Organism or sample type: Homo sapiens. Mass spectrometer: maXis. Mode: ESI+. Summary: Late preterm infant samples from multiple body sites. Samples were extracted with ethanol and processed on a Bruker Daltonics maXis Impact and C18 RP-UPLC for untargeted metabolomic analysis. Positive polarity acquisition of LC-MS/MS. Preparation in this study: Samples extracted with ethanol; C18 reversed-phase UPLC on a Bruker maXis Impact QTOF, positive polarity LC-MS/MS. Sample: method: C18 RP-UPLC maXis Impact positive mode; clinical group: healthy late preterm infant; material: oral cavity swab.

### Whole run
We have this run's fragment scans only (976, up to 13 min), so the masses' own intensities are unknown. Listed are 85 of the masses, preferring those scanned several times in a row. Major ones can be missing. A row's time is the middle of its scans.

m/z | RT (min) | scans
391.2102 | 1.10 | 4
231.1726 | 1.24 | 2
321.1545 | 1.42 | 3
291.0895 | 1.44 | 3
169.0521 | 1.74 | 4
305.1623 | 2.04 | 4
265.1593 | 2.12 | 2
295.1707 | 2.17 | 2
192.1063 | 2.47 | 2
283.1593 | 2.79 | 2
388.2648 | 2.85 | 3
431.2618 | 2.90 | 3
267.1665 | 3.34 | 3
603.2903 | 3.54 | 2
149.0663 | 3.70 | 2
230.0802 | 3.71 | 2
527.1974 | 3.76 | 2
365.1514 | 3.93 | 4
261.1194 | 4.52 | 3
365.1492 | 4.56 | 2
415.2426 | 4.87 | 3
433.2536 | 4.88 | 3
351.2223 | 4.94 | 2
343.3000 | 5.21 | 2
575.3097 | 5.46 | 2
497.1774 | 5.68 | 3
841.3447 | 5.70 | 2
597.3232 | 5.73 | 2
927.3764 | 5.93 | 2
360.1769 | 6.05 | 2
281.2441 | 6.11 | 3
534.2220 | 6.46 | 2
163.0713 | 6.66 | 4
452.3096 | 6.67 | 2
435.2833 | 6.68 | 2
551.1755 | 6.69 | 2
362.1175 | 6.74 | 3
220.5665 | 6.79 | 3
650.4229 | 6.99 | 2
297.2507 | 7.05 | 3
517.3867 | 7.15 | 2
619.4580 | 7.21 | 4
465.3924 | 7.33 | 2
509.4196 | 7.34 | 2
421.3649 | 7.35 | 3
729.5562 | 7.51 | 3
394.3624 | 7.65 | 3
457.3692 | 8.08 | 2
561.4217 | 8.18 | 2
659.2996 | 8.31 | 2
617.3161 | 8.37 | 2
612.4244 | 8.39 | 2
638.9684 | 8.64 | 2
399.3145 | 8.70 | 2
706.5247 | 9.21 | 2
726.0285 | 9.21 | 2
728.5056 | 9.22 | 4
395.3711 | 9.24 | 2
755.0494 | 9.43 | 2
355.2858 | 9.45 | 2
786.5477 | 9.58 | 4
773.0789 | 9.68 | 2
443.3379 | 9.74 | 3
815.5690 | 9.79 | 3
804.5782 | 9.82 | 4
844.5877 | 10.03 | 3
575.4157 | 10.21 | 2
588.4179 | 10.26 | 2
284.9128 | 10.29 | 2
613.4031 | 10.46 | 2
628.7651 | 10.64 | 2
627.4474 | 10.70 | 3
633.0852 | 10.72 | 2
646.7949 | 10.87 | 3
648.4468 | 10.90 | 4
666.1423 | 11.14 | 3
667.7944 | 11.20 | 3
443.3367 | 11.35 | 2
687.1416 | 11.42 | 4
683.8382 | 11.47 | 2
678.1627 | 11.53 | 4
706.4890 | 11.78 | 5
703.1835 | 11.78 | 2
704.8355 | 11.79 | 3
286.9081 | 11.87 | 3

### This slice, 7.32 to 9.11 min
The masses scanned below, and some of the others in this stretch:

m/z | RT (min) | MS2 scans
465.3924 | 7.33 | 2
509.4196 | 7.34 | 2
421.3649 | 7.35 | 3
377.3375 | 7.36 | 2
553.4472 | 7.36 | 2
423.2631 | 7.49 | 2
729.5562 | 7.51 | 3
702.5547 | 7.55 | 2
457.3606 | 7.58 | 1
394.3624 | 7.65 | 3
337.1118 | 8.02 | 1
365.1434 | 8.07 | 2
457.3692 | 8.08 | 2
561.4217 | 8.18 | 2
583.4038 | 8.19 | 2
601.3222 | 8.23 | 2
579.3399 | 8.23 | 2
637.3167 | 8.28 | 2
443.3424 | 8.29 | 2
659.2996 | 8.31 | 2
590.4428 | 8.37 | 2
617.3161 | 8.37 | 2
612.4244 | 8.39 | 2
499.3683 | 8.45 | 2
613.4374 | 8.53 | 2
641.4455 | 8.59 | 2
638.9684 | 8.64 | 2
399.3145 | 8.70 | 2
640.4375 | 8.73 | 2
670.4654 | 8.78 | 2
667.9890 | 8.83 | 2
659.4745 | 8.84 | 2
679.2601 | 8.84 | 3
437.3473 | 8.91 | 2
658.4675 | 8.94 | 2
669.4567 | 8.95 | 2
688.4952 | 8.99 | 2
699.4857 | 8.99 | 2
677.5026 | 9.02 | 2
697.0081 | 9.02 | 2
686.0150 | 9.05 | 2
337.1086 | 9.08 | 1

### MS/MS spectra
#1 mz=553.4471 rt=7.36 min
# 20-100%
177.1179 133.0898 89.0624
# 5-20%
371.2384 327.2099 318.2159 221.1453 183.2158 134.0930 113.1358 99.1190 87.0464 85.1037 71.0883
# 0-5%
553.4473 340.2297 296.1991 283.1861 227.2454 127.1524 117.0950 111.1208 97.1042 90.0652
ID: Best ion formula, uncertain: C28H61N2O8+. Another ion of the same compound would help confirm this. Some main peaks are unassigned, so the spectrum may be mixed.

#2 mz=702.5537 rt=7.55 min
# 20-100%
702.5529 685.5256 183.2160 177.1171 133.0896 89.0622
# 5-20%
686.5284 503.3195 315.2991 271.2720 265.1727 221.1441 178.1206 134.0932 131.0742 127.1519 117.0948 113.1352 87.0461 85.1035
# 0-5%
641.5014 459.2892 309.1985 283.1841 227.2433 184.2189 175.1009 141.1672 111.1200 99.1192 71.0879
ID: Losses from the precursor: NH3 to 685.5256. Low-mass fragments fit 87.0461 C4H7O2+. Formula: undetermined. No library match.

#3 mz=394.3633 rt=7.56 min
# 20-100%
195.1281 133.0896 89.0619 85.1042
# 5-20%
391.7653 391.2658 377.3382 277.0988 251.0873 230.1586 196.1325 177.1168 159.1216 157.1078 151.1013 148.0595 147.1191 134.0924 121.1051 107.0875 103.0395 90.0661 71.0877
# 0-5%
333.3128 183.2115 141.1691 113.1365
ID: Losses from the precursor: NH3 to 377.3382. Low-mass fragments fit 107.0875 C8H11+. Formula: undetermined. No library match.

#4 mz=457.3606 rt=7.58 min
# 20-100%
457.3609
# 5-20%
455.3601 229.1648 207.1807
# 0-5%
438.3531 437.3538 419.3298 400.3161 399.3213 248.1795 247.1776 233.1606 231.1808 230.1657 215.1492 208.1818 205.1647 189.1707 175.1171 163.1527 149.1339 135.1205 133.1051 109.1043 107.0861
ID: Losses from the precursor: HF to 437.3538. Low-mass fragments fit 149.1339 C11H17+. Formula: undetermined. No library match.

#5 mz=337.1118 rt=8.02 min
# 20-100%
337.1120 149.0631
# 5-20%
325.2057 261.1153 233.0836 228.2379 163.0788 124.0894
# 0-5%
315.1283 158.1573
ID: Formula candidates: C17H21O5S+, score 0.36. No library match.

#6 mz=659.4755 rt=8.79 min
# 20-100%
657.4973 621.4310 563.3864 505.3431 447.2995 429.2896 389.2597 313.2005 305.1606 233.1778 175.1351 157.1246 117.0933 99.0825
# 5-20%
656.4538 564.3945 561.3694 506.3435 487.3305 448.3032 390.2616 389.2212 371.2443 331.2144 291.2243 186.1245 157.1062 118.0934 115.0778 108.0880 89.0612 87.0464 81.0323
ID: Low-mass fragments fit 99.0825 C6H11O+, 89.0612 C4H9O2+. Formula: undetermined. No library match.

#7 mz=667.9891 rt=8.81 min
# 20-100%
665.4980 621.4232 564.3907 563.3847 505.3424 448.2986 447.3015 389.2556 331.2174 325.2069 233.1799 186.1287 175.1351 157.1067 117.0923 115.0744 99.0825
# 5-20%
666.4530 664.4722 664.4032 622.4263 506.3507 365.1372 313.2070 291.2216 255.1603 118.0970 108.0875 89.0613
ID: Low-mass fragments fit 99.0825 C6H11O+, 89.0613 C4H9O2+. Formula: undetermined. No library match.

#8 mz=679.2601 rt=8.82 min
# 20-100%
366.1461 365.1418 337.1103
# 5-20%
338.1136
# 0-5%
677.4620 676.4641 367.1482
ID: Formula candidates: C33H43O15+, score 0.38. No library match.

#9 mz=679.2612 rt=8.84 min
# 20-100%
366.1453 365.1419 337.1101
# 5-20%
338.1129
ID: Formula candidates: C33H43O15+, score 0.41. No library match.

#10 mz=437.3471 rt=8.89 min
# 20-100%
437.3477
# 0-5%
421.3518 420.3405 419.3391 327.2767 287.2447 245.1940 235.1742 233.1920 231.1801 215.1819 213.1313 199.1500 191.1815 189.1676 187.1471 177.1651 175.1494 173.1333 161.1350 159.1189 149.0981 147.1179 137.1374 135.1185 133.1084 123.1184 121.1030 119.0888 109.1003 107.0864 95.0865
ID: Composition C30H45O2+; not identified further. A better scan would help confirm this.
Peaks:
- 233.1920 = C16H25O+
- 215.1819 = C16H23+
- 199.1500 = C15H19+
- 191.1815 = C14H23+
- 187.1471 = C14H19+
- 177.1651 = C13H21+
- 175.1494 = C13H19+
- 173.1333 = C13H17+
- 159.1189 = C12H15+
- 149.0981 = C10H13O+
- 147.1179 = C11H15+
- 135.1185 = C10H15+
- 123.1184 = C9H15+
- 121.1030 = C9H13+
- 109.1003 = C8H13+
- 107.0864 = C8H11+
- 95.0865 = C7H11+

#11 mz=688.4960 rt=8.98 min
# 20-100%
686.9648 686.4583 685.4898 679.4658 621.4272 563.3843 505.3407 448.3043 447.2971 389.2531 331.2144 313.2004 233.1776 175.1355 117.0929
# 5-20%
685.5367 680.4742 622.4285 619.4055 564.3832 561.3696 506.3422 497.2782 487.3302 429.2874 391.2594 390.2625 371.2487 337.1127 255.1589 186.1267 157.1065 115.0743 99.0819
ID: Best ion formula, uncertain: C37H70NO10+. Another ion of the same compound would help confirm this.
Peaks:
- 622.4285 = C35H60NO8+
- 563.3843 = C29H55O10+
- 561.3696 = C29H53O10+
- 505.3407 = C26H49O9+
- 487.3302 = C26H47O8+
- 447.2971 = C23H43O8+
- 429.2874 = C23H41O7+
- 389.2531 = C20H37O7+
- 337.1127 = C13H21O10+
- 331.2144 = C17H31O6+
- 313.2004 = C17H29O5+
- 255.1589 = C14H23O4+
- 186.1267 = C13H16N+
- 117.0929 = C6H13O2+
- 115.0743 = C6H11O2+
- 99.0819 = C6H11O+

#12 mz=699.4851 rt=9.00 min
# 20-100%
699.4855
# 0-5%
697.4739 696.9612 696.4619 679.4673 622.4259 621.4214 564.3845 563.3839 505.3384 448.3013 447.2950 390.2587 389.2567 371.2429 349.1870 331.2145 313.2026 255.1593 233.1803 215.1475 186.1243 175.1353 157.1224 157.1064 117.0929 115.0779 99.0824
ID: Low-mass fragments fit 117.0929 C6H13O2+, 99.0824 C6H11O+. Formula: undetermined. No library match.

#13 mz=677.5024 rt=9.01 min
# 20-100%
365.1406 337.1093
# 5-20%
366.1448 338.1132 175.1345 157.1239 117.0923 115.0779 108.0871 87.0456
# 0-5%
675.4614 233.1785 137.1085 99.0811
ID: Best ion formula, uncertain: C37H70N2NaO7+. A better scan would help confirm this.

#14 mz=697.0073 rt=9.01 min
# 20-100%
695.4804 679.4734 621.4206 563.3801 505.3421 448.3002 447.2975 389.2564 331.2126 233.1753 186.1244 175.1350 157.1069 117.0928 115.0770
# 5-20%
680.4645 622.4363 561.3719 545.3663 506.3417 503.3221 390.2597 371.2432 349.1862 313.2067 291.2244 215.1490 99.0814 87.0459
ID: Low-mass fragments fit 117.0928 C6H13O2+, 87.0459 C4H7O2+. Formula: undetermined. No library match.

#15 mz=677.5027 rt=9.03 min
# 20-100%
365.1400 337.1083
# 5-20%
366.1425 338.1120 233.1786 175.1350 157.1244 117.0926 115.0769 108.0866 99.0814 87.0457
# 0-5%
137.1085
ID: Best ion formula, uncertain: C37H70N2NaO7+. A better scan would help confirm this.

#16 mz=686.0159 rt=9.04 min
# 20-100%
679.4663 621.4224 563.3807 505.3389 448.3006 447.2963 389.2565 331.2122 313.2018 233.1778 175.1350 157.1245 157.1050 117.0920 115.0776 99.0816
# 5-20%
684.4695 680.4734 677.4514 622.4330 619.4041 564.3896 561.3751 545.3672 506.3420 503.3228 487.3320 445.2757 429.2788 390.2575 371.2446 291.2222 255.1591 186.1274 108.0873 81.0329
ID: Formula: undetermined. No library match.

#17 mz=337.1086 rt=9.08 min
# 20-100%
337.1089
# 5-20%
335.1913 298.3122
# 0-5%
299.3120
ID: Best ion formula, uncertain: C18H18NaO5+. A better scan would help confirm this.

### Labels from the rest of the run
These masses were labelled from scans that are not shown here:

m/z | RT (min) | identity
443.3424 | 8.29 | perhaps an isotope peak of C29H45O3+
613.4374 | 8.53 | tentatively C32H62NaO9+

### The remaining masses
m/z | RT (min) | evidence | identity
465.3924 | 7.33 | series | likely an ethoxylated polymer, in a series 44.026 Da apart in neutral mass
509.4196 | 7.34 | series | likely an ethoxylated polymer, in a series 44.026 Da apart in neutral mass
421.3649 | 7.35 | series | likely an ethoxylated polymer, in a series 44.026 Da apart in neutral mass
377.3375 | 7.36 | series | likely an ethoxylated polymer, in a series 44.026 Da apart in neutral mass
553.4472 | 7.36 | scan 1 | tentatively C28H61N2O8+ (the spectrum may be mixed)
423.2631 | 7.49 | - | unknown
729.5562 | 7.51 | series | likely an ethoxylated polymer, in a series 44.026 Da apart in neutral mass
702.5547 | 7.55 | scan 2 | unknown
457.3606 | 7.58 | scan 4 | unknown
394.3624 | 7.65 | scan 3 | unknown
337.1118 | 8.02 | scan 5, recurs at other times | unknown (perhaps background, or a peak's tail)
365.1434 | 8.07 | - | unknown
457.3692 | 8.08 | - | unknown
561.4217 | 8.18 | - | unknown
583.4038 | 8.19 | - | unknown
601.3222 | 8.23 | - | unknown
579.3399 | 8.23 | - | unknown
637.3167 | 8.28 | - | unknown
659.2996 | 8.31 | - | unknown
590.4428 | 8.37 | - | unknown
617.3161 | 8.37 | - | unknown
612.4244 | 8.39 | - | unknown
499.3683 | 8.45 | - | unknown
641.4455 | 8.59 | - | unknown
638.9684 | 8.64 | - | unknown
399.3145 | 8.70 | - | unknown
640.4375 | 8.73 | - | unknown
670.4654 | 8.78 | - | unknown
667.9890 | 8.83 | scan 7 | unknown
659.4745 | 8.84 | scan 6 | unknown
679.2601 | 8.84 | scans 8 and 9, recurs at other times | unknown (perhaps background, or a peak's tail)
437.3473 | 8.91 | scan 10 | probably C30H45O2+
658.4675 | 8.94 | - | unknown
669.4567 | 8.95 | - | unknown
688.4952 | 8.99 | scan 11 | tentatively C37H70NO10+
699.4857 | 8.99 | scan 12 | unknown
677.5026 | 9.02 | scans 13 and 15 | tentatively C37H70N2NaO7+
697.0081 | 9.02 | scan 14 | unknown
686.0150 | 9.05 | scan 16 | unknown
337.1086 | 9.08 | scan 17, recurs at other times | tentatively C18H18NaO5+ (perhaps background, or a peak's tail)